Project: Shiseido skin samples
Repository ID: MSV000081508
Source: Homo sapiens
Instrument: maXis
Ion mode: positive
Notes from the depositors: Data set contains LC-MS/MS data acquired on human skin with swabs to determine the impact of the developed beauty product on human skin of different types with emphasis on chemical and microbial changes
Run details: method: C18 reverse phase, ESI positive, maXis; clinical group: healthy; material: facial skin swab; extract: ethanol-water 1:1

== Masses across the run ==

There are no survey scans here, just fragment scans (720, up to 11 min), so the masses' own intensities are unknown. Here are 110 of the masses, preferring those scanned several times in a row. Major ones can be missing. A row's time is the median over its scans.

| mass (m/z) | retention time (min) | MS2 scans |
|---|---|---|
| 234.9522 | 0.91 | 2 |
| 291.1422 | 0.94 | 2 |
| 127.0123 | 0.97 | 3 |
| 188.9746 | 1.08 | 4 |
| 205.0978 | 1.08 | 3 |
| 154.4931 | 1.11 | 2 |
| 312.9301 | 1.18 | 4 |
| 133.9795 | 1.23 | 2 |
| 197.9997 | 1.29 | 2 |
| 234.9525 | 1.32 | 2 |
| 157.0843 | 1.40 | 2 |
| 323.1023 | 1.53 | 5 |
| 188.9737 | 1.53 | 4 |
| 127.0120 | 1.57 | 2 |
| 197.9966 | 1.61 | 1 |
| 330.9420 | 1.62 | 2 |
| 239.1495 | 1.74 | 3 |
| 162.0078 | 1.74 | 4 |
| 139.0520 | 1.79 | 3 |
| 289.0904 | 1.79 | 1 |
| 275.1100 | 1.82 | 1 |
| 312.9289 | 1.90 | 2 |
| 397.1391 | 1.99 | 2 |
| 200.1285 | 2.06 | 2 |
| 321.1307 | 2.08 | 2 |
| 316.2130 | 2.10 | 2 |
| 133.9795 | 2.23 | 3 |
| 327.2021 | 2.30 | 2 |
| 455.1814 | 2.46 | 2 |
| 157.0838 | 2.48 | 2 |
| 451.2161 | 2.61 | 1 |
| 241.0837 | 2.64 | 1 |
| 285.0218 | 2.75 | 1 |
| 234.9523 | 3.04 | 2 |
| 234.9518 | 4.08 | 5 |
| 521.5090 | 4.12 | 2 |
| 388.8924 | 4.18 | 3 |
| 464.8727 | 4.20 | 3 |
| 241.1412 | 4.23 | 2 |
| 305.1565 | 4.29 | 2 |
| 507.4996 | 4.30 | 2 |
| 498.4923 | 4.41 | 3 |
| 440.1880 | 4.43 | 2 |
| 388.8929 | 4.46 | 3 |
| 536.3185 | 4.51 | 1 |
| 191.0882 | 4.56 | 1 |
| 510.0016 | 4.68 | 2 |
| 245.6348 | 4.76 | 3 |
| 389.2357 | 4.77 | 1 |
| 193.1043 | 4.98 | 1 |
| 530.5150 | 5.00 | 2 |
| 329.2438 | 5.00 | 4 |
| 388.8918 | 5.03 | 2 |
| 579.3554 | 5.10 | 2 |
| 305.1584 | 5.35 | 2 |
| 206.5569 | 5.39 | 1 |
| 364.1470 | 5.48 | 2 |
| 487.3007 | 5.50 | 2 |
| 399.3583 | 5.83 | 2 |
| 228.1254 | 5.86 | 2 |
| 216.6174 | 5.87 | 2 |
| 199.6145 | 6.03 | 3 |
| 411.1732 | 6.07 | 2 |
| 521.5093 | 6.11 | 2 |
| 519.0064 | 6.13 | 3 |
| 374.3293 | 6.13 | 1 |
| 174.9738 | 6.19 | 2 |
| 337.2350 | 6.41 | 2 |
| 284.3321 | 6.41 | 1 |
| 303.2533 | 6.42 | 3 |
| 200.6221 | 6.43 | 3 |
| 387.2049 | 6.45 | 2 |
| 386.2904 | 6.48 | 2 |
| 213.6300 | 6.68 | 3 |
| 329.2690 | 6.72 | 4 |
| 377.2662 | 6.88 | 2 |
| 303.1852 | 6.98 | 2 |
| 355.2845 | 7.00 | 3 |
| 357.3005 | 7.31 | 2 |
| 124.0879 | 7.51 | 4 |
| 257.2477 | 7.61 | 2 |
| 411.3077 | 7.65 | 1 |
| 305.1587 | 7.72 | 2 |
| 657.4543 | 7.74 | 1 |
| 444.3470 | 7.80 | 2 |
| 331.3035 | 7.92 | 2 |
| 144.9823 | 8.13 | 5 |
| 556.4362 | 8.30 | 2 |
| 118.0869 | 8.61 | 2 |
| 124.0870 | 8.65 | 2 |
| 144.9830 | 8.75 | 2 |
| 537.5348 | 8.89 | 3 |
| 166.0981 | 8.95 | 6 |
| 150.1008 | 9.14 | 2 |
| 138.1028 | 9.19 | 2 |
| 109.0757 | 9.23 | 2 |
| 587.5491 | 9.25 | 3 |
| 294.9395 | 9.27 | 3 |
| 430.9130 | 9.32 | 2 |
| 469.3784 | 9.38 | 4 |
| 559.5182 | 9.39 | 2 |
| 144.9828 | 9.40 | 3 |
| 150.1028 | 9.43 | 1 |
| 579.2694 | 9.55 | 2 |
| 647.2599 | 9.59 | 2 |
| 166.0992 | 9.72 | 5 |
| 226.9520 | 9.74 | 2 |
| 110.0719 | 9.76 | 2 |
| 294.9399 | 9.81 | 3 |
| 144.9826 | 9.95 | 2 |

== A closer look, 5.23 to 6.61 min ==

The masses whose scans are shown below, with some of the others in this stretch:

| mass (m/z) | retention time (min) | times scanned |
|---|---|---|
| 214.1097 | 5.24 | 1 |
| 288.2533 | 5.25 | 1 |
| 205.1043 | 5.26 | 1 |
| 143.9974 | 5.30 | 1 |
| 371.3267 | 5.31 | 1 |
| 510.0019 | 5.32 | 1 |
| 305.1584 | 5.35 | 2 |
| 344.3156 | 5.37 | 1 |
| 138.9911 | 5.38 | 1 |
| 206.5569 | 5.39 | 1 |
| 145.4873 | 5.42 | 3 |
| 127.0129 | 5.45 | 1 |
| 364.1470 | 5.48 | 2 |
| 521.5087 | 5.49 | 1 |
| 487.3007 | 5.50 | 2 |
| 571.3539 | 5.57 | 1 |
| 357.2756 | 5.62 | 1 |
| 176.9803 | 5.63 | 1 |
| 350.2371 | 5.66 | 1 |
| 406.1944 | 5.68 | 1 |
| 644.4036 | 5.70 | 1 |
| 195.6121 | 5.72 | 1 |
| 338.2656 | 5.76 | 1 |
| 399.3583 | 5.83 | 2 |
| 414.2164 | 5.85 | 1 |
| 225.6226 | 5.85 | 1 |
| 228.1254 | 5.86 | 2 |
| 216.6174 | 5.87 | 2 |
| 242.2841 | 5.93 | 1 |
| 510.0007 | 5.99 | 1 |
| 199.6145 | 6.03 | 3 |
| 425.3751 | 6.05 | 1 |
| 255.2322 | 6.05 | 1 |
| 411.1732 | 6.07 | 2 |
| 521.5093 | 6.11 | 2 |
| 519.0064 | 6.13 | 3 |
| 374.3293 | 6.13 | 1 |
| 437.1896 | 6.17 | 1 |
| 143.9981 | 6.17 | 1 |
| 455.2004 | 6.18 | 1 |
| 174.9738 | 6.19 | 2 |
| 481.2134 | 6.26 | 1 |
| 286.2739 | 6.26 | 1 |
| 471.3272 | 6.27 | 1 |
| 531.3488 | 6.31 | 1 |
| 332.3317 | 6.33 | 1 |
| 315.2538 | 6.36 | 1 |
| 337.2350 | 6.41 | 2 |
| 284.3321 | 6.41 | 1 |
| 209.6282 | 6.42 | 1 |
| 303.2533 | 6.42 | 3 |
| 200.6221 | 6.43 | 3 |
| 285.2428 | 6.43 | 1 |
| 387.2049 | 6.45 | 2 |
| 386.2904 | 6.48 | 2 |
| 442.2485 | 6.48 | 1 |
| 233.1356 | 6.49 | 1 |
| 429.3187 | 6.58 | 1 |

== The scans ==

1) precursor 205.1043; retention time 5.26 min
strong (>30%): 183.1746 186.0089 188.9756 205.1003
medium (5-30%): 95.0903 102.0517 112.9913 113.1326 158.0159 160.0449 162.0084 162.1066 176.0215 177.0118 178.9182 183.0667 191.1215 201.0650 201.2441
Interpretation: Losses from the precursor: C2H7N to 160.0449.

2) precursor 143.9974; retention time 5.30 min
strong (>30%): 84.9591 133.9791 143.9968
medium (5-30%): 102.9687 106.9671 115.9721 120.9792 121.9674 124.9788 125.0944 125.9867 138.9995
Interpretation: Likely inorganic or metal-containing ion. Estimated probability 0.80.

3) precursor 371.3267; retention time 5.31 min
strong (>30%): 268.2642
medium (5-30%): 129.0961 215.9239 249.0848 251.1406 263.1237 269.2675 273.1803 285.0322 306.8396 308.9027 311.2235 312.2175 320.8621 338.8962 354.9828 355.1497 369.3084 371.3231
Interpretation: Best ion formula, uncertain: C21H43N2O3+. A better scan would help confirm this. Some main peaks are unassigned, so the spectrum may be mixed.

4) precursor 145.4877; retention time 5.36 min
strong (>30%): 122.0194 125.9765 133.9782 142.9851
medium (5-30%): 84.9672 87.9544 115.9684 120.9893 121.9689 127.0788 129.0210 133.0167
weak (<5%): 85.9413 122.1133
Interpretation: Likely inorganic or metal-containing ion. A better scan would help confirm this. Estimated probability 0.53.

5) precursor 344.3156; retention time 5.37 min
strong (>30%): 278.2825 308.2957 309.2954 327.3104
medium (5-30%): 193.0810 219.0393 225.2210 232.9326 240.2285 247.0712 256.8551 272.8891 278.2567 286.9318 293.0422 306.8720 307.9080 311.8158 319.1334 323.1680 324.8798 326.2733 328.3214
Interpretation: The ion is C20H42NO3+. Some main peaks are unassigned, so the spectrum may be mixed.

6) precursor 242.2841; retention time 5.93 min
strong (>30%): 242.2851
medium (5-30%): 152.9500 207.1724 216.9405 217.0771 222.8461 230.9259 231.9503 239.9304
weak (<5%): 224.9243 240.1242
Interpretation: Best ion formula, uncertain: C16H36N+.

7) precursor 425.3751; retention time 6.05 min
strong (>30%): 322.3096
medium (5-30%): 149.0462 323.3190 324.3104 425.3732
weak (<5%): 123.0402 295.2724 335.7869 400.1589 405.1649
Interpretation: Tentatively CCCCCCCCC=CCCCCCCCC(=O)NCCC[N+](C)(C)CC(=O)[O-] or a related isomer (C25H48N2O3, [M+H]+). Estimated probability 0.65.
Peaks:
  425.3732 C25H49N2O3+ (precursor)
  322.3096 C21H40NO+ (loss of C4H9NO2)
  295.2724 C18H35N2O+ (loss of C7H14O2)

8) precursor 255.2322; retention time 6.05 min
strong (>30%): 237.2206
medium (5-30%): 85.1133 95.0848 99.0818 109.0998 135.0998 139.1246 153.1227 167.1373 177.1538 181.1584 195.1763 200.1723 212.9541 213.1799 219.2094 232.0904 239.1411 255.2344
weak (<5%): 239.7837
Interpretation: Ion C16H31O2+, likely [M+H]+ of C16H30O2; structure open. Estimated probability 0.73.
Peaks:
  255.2344 C16H31O2+ (precursor)
  237.2206 C16H29O+ (loss of H2O)
  219.2094 C16H27+ (loss of 2 H2O)
  195.1763 C13H23O+ (loss of C3H8O)
  181.1584 C12H21O+ (loss of C4H10O)
  109.0998 C8H13+ (loss of C8H18O2)
  99.0818 C6H11O+ (loss of C10H20O)
  95.0848 C7H11+ (loss of C9H20O2)

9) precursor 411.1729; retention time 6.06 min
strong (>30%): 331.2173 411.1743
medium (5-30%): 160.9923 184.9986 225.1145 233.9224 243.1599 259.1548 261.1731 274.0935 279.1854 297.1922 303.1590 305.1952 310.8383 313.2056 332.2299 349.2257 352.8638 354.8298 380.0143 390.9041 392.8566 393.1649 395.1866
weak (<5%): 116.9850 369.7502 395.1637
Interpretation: Losses from the precursor: H2O to 393.1649, SO3 to 331.2173.

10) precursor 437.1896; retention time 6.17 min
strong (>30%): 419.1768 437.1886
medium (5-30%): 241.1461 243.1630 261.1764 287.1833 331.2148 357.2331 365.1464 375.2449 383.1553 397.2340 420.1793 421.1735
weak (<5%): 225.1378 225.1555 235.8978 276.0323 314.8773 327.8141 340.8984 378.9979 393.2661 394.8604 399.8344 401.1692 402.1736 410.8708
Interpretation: Losses from the precursor: H2O to 419.1768, 2 H2O to 401.1692, 3 H2O to 383.1553, SO3 to 357.2331.

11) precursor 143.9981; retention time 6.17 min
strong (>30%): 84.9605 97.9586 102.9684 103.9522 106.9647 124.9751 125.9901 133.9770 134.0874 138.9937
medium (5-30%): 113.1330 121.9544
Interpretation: Likely inorganic or metal-containing ion. Estimated probability 0.80.

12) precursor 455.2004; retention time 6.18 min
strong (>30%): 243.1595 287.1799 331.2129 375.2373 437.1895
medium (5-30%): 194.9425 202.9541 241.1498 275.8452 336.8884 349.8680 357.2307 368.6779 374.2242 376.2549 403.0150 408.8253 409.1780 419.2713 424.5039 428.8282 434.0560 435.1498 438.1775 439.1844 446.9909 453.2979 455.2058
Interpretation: Losses from the precursor: NH3 to 438.1775, H2O to 437.1895.

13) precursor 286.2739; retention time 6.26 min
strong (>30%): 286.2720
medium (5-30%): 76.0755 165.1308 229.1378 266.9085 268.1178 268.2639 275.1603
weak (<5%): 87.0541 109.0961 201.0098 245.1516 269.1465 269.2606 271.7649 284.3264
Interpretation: The ion is C17H36NO2+.

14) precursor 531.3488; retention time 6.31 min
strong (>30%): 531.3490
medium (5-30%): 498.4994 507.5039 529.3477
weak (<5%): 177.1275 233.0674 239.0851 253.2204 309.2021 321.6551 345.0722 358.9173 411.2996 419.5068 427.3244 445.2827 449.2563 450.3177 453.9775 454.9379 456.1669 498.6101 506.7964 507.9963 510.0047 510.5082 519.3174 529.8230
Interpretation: The ion is C26H52NaO9+. Another ion of the same compound would help confirm this.

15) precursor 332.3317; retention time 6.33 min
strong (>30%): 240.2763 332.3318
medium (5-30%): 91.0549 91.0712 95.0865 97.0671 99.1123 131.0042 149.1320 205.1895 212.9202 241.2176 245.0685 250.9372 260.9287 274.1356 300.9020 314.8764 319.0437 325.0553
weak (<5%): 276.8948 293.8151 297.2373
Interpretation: Best ion formula, uncertain: C23H42N+. A better scan would help confirm this.

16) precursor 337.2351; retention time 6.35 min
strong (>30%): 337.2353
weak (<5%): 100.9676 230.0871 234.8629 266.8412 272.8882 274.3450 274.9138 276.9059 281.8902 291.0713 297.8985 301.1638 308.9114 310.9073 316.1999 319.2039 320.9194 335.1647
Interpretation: Best ion formula, uncertain: C20H33O4+. A better scan would help confirm this.

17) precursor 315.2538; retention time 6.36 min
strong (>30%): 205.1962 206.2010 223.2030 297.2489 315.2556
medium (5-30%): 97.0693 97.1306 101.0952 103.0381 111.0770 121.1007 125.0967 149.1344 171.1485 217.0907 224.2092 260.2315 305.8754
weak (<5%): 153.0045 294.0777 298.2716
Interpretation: Ion C18H35O4+, likely [M+H]+ of C18H34O4; structure open.

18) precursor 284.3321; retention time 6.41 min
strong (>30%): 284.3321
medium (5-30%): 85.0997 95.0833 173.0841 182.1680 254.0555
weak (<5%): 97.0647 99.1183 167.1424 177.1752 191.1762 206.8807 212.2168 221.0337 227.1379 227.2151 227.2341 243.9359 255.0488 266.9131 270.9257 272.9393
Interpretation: Fragments with one fitting formula: 99.1183 C7H15+, 85.0997 C6H13+.

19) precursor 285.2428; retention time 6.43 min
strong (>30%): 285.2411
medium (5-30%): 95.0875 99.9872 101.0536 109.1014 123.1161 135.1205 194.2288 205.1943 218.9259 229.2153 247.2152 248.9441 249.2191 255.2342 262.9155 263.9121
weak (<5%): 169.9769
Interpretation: Best ion formula, uncertain: C17H33O3+. A better scan would help confirm this.

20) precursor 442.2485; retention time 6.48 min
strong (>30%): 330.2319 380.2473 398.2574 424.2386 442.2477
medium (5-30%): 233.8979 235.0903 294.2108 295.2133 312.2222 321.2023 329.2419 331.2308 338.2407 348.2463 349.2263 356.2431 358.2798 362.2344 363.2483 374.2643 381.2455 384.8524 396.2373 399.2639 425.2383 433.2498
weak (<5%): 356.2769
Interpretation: Losses from the precursor: H2O to 424.2386, CO2 to 398.2574.

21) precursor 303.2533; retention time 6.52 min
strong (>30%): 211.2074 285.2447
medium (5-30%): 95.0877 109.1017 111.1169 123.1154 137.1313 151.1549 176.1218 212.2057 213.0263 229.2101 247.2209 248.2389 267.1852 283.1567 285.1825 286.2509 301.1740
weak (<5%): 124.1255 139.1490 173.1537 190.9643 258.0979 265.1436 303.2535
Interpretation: Tentatively the lipid MG 14:0 (C17H34O4, [M+H]+). Estimated probability 0.52.
Peaks:
  303.2535 C17H35O4+ (precursor)
  285.2447 C17H33O3+ (loss of H2O)
  211.2074 C14H27O+ (loss of C3H8O3)
  173.1537 C10H21O2+ (loss of C7H14O2)
  139.1490 C10H19+ (loss of C7H16O4)
  137.1313 C10H17+
  123.1154 C9H15+
  111.1169 C8H15+ (loss of C9H20O4)
  109.1017 C8H13+

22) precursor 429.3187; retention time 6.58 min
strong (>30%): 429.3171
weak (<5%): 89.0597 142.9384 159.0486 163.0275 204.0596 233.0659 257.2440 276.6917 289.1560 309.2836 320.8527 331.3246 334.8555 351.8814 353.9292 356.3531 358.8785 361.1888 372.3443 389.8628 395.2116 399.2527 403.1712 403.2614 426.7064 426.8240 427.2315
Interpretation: Best ion formula, uncertain: C22H46NaO6+. Another ion of the same compound would help confirm this.

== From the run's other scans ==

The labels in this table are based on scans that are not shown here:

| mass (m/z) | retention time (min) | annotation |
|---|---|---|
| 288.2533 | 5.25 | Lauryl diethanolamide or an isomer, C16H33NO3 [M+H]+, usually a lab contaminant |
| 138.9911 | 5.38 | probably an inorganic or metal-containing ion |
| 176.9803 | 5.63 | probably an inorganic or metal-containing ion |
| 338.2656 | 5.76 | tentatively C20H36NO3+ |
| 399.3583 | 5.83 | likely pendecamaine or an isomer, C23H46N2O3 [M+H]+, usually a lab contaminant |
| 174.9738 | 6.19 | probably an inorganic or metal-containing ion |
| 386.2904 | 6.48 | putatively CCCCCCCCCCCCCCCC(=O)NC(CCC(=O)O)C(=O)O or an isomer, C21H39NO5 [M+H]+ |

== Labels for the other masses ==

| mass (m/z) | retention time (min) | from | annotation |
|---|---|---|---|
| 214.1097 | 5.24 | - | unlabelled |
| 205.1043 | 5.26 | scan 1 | unlabelled |
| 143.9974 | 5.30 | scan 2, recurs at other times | probably an inorganic or metal-containing ion (perhaps background, or a peak's tail) |
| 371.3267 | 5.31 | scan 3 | tentatively C21H43N2O3+ (the spectrum may be mixed) |
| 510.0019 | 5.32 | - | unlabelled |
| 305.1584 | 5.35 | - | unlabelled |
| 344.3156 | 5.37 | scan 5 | probably C20H42NO3+ (the spectrum may be mixed) |
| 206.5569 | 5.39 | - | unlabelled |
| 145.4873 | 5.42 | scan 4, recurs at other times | probably an inorganic or metal-containing ion (perhaps background, or a peak's tail) |
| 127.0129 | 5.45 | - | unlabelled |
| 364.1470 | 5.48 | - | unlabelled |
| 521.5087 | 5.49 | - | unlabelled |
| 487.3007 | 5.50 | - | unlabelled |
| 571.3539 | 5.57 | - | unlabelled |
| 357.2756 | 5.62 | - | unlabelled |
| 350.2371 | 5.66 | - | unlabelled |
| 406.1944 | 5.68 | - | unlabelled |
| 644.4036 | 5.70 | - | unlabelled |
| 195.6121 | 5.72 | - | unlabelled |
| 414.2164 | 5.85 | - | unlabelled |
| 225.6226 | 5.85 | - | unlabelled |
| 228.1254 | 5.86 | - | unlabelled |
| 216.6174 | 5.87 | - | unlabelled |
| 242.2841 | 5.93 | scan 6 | tentatively C16H36N+ |
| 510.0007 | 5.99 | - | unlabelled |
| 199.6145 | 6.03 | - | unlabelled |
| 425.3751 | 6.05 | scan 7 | tentatively CCCCCCCCC=CCCCCCCCC(=O)NCCC[N+](C)(C)CC(=O)[O-] or an isomer, C25H48N2O3 [M+H]+, usually a lab contaminant |
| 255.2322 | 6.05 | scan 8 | probably C16H30O2 [M+H]+ |
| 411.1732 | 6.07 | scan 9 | unlabelled |
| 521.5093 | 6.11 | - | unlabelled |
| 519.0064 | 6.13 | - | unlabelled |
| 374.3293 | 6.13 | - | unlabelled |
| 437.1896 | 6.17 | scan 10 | unlabelled |
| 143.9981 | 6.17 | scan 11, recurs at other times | probably an inorganic or metal-containing ion (perhaps background, or a peak's tail) |
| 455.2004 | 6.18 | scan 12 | unlabelled |
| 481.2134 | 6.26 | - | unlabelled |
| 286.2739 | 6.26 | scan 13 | probably C17H36NO2+ |
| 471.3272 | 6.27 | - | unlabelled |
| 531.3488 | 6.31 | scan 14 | probably C26H52NaO9+ |
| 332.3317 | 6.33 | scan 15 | tentatively C23H42N+ |
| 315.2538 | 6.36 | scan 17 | probably C18H34O4 [M+H]+ |
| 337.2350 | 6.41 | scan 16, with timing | tentatively C20H33O4+, though it may just be [M+Na]+ of the molecule that gives 315.2538 (C18H34O4) |
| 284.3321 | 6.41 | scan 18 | unlabelled |
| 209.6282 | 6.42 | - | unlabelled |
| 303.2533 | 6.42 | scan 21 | tentatively MG 14:0, C17H34O4 [M+H]+ |
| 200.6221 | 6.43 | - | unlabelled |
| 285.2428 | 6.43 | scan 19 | tentatively C17H33O3+ |
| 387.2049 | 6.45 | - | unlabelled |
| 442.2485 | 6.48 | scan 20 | unlabelled |
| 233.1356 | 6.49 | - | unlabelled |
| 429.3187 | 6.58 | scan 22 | tentatively C22H46NaO6+ |